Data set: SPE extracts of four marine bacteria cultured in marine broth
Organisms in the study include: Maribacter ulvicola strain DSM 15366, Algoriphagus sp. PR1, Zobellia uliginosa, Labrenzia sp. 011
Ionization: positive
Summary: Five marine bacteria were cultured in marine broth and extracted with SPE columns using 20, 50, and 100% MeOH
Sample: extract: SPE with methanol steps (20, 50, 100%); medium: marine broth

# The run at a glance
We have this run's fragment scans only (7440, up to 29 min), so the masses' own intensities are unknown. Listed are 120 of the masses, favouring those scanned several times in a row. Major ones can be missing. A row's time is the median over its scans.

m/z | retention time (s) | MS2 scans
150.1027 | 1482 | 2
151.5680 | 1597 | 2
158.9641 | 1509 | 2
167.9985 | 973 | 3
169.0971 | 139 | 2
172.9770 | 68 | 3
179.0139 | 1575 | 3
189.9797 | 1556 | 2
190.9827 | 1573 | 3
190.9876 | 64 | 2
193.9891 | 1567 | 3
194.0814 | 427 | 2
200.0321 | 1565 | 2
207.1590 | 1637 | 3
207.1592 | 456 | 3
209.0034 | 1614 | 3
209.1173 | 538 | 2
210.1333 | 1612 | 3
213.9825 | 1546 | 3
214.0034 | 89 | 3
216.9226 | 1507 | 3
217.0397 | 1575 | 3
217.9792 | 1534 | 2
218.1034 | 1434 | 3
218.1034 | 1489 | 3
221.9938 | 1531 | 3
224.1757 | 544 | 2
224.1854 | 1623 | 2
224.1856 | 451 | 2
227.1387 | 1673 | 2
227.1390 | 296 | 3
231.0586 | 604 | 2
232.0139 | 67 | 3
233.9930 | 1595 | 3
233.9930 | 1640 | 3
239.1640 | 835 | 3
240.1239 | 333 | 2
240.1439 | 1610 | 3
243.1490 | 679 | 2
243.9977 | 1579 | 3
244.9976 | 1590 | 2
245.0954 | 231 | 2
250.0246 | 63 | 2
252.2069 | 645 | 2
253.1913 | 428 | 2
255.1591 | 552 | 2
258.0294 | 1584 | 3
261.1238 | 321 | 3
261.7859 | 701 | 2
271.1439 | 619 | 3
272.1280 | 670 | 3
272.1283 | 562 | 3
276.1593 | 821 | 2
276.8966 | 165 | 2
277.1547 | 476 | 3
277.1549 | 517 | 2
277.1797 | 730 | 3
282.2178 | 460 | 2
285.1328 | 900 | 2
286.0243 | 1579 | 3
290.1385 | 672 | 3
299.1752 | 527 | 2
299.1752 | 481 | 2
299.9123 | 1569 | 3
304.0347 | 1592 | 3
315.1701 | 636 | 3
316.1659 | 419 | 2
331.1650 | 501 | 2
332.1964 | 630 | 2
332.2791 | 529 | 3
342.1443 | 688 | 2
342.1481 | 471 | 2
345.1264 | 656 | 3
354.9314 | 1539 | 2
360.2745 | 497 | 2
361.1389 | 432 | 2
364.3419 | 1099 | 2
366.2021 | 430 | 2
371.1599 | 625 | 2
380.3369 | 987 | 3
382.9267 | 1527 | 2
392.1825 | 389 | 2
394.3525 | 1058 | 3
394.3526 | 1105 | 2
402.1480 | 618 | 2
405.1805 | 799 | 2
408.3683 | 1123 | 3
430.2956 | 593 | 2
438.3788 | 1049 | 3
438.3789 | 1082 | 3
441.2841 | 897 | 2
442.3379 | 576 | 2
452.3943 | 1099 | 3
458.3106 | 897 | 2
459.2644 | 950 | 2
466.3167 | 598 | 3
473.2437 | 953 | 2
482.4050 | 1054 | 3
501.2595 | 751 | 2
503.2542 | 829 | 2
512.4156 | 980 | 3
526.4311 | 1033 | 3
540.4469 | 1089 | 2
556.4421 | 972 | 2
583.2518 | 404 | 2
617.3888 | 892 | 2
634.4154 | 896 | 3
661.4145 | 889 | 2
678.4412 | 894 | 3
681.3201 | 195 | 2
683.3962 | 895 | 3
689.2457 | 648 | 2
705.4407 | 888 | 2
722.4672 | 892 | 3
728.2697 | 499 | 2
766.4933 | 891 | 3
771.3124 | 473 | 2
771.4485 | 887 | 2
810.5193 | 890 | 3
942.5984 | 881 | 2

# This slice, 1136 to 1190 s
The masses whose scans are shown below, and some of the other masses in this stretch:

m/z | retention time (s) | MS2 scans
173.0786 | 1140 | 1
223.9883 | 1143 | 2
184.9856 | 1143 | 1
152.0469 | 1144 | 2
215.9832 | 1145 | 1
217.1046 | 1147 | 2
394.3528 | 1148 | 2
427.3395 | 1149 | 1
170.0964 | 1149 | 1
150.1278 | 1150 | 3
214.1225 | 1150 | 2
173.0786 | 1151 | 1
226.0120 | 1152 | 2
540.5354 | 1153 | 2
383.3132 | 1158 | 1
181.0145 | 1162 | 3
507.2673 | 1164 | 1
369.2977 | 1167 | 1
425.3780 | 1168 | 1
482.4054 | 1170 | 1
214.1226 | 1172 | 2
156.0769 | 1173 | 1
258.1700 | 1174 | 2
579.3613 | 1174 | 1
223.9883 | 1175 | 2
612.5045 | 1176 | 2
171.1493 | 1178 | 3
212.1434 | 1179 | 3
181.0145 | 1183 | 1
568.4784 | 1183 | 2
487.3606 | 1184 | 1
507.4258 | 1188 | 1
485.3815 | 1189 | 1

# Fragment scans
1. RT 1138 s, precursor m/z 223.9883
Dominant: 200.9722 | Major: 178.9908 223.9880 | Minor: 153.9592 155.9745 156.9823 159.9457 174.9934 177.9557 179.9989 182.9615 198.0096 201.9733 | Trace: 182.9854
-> Reads as inorganic or metal-containing ion. Confidence 0.80.

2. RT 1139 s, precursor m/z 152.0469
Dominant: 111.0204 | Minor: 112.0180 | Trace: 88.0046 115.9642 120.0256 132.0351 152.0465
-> Ranked ion formulas (unconfirmed): C4H11NO3P+, score 0.28.

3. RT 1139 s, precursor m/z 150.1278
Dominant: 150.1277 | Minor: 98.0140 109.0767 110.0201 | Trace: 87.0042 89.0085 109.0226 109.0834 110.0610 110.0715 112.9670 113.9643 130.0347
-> Tentative composition C10H16N+. The call may need more than this one scan.

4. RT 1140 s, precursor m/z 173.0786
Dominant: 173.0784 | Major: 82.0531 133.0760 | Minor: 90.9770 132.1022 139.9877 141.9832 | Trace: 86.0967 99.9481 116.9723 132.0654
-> Low-mass fragments fit 132.0654 C5H10NO3+.

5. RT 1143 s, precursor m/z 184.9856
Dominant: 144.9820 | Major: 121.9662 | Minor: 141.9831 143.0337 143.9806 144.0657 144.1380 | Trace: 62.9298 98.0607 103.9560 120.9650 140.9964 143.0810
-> Reads as inorganic or metal-containing ion. Confidence 0.80.

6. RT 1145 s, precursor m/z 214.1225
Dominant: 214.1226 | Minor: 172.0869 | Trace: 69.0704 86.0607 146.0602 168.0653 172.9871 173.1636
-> Tentative composition C14H16NO+.

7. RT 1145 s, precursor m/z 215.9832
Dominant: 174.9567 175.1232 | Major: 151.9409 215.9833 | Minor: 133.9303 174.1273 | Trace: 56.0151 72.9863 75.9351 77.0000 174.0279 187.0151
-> Reads as inorganic or metal-containing ion. Confidence 0.80.

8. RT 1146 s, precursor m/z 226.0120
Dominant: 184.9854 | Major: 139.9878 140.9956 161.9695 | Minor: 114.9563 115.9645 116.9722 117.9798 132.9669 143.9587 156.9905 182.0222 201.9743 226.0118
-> Reads as inorganic or metal-containing ion. Confidence 0.80.

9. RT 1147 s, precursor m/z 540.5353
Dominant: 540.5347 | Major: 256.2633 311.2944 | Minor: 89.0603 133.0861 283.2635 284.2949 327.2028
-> Composition C34H70NO3+; not identified further. Confidence 0.99.
Annotated peaks: m/z 256.2633 C16H34NO+ | m/z 283.2635 C18H35O2+ | m/z 284.2949 C18H38NO+ | m/z 311.2944 C20H39O2+ | m/z 540.5347 C34H70NO3+ (precursor)

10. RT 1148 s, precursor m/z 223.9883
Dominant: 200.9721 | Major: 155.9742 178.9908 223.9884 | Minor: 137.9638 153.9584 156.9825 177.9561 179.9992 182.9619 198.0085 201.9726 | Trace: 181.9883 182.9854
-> Reads as inorganic or metal-containing ion. Confidence 0.80.

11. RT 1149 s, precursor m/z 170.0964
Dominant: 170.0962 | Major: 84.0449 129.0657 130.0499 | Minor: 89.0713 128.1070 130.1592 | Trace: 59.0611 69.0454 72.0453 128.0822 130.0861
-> Tentative composition C12H12N+. Some main peaks are unassigned, so the spectrum may be mixed.

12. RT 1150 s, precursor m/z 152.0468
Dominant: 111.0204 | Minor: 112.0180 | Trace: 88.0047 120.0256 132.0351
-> Ranked ion formulas (unconfirmed): C4H11NO3P+, score 0.27.

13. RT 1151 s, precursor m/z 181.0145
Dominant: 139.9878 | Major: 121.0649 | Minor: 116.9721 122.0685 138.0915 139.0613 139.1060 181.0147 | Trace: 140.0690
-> Unassigned.

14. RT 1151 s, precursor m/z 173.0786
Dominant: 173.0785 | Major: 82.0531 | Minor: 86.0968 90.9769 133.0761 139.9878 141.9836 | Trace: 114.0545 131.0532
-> Low-mass fragments fit 114.0545 C5H8NO2+.

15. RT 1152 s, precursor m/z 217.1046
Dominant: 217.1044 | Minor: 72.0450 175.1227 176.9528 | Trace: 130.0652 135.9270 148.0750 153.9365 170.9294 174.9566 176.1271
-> Unassigned.

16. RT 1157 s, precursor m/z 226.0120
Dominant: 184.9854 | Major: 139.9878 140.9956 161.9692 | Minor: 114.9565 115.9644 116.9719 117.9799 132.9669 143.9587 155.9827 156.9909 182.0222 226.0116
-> Reads as inorganic or metal-containing ion. Confidence 0.80.

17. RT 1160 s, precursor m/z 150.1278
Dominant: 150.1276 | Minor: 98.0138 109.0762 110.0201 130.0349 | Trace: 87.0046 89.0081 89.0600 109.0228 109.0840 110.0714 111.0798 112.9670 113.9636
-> Tentative composition C10H16N+. The call may need more than this one scan.

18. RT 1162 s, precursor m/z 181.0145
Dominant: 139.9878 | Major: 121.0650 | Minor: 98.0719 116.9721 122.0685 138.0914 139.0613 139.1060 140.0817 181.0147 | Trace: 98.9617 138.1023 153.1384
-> No annotation.

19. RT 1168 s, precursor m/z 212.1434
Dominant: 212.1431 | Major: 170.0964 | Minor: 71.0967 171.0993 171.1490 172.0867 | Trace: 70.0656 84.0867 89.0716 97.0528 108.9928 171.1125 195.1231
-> Ion C15H18N+, likely [M+H]+ of C15H17N; structure open. Confidence 0.84.
Structure candidates, most likely first: pronethalol, CC(C)NCC(O)c1ccc2ccccc2c1 as [M+H-H2O]+, p=0.14 | N-phenyl-4-propan-2-ylaniline, CC(C)c1ccc(Nc2ccccc2)cc1 as [M+H]+, p=0.04 | not listed, p=0.82
Annotated peaks: m/z 170.0964 C12H12N+ | m/z 212.1431 C15H18N+ (precursor)

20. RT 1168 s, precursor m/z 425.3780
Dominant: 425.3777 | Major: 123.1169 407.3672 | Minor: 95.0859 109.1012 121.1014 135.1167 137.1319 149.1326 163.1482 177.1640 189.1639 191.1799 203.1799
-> Composition C30H49O+; not identified further. Confidence 1.00.
Annotated peaks: m/z 95.0859 C7H11+ | m/z 109.1012 C8H13+ | m/z 121.1014 C9H13+ | m/z 123.1169 C9H15+ | m/z 135.1167 C10H15+ | m/z 137.1319 C10H17+ | m/z 149.1326 C11H17+ | m/z 163.1482 C12H19+ | m/z 177.1640 C13H21+ | m/z 189.1639 C14H21+ | m/z 191.1799 C14H23+ | m/z 203.1799 C15H23+ | m/z 407.3672 C30H47+ | m/z 425.3777 C30H49O+ (precursor)

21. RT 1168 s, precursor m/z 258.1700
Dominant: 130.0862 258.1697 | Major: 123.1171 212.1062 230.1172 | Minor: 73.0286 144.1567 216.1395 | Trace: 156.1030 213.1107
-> Low-mass fragments fit 123.1171 C9H15+, 73.0286 C3H5O2+.

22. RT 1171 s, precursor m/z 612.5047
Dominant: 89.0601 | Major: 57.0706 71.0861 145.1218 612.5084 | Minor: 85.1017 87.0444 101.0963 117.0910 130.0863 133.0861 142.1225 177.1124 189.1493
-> Tentatively CCCCCCCCCCCCOCCOCCOCCOCCOCCOCCOCCOCCOCCCC or a related isomer (C32H66O9, [M+NH4]+). Confidence 0.64. Class: Organooxygen compounds.
Annotated peaks: m/z 57.0706 C4H9+ | m/z 71.0861 C5H11+ | m/z 85.1017 C6H13+ | m/z 87.0444 C4H7O2+ | m/z 101.0963 C6H13O+ | m/z 117.0910 C6H13O2+ | m/z 145.1218 C8H17O2+ | m/z 189.1493 C10H21O3+ | m/z 612.5084 C32H70NO9+ (precursor)

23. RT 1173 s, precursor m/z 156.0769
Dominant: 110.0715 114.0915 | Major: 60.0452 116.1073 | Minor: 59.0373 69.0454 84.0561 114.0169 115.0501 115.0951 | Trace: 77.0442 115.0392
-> Ion C6H10N3O2+, likely [M+H]+ of C6H9N3O2; structure open. Confidence 0.90. Class: Carboxylic acids and derivatives.
Structure candidates for C6H9N3O2 [M+H]+, most likely first: histidine, NC(Cc1c[nH]cn1)C(=O)O, p=0.22 | 3-(1-Pyrazolyl)-alanine, NC(Cn1cccn1)C(=O)O, p=0.04 | not listed, p=0.74
Annotated peaks: m/z 60.0452 C2H6NO+ | m/z 69.0454 C3H5N2+ | m/z 84.0561 C3H6N3+ | m/z 110.0715 C5H8N3+ | m/z 115.0501 C4H7N2O2+

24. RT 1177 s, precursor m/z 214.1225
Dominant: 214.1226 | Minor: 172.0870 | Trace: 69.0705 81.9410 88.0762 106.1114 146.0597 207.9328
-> Tentative composition C14H16NO+.

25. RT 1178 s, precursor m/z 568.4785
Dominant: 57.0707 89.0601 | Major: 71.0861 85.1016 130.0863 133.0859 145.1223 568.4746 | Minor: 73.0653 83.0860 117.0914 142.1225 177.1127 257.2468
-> Composition C30H66NO8+; not identified further. Confidence 1.00. Class: Organooxygen compounds.
Annotated peaks: m/z 57.0707 C4H9+ | m/z 71.0861 C5H11+ | m/z 73.0653 C4H9O+ | m/z 83.0860 C6H11+ | m/z 85.1016 C6H13+ | m/z 117.0914 C6H13O2+ | m/z 145.1223 C8H17O2+ | m/z 257.2468 C16H33O2+ | m/z 568.4746 C30H66NO8+ (precursor)

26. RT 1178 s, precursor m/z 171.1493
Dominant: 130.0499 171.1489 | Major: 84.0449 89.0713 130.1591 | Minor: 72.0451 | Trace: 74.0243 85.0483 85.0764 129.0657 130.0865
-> Tentative composition C9H19N2O+.

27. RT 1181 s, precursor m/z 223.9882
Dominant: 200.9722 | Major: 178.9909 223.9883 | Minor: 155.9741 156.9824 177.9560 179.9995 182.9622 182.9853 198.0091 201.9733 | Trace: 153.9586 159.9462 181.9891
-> Reads as inorganic or metal-containing ion. Confidence 0.80.

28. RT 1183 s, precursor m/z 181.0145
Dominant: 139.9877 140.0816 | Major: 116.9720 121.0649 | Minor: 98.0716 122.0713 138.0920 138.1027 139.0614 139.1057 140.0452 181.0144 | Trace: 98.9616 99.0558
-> Unassigned.

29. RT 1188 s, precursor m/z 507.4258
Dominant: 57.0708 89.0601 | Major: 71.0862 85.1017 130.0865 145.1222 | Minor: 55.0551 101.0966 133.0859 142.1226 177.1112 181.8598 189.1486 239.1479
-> Tentatively CCCCCCCCCCCCOCCOCCOCCOCCOCCOCCOCCCC or a related isomer (C28H58O7, [M+H]+). Confidence 0.53. Class: Organooxygen compounds.
Annotated peaks: m/z 55.0551 C4H7+ | m/z 57.0708 C4H9+ | m/z 71.0862 C5H11+ | m/z 85.1017 C6H13+ | m/z 101.0966 C6H13O+ | m/z 145.1222 C8H17O2+ | m/z 189.1486 C10H21O3+ | m/z 239.1479 C10H23O6+

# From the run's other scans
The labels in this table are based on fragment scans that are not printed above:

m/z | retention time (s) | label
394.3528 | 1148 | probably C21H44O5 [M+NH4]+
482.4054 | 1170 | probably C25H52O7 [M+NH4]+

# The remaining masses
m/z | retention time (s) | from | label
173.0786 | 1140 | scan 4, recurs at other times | not assigned (perhaps background, or a peak's tail)
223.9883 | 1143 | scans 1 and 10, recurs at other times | probably an inorganic or metal-containing ion (perhaps background, or a peak's tail)
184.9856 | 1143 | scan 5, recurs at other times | probably an inorganic or metal-containing ion (perhaps background, or a peak's tail)
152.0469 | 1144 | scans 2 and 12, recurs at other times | not assigned (perhaps background, or a peak's tail)
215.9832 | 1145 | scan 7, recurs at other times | probably an inorganic or metal-containing ion (perhaps background, or a peak's tail)
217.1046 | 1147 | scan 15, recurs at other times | not assigned (perhaps background, or a peak's tail)
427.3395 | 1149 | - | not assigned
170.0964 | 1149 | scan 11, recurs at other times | tentatively C12H12N+ (the spectrum may be mixed) (perhaps background, or a peak's tail)
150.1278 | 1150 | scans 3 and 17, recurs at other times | tentatively C10H16N+ (perhaps background, or a peak's tail)
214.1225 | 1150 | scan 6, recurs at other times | tentatively C14H16NO+ (perhaps background, or a peak's tail)
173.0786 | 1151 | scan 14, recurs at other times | not assigned (perhaps background, or a peak's tail)
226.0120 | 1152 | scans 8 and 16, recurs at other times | probably an inorganic or metal-containing ion (perhaps background, or a peak's tail)
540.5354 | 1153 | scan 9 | C34H70NO3+
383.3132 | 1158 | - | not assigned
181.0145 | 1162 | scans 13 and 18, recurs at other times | not assigned (perhaps background, or a peak's tail)
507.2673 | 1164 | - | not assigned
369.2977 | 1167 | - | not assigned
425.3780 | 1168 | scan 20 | C30H49O+
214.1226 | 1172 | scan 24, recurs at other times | tentatively C14H16NO+ (perhaps background, or a peak's tail)
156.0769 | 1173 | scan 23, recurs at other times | probably C6H9N3O2 [M+H]+ (perhaps background, or a peak's tail)
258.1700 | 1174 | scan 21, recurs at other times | not assigned (perhaps background, or a peak's tail)
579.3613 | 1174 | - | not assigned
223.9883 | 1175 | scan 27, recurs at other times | probably an inorganic or metal-containing ion (perhaps background, or a peak's tail)
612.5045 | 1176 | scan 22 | tentatively CCCCCCCCCCCCOCCOCCOCCOCCOCCOCCOCCOCCOCCCC or an isomer, C32H66O9 [M+NH4]+, usually a lab contaminant
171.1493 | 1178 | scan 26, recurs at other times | tentatively C9H19N2O+ (perhaps background, or a peak's tail)
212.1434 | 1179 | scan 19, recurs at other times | probably C15H17N [M+H]+ (perhaps background, or a peak's tail)
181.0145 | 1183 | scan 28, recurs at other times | not assigned (perhaps background, or a peak's tail)
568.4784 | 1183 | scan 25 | C30H66NO8+
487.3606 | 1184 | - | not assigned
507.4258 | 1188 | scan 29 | tentatively CCCCCCCCCCCCOCCOCCOCCOCCOCCOCCOCCCC or an isomer, C28H58O7 [M+H]+, usually a lab contaminant
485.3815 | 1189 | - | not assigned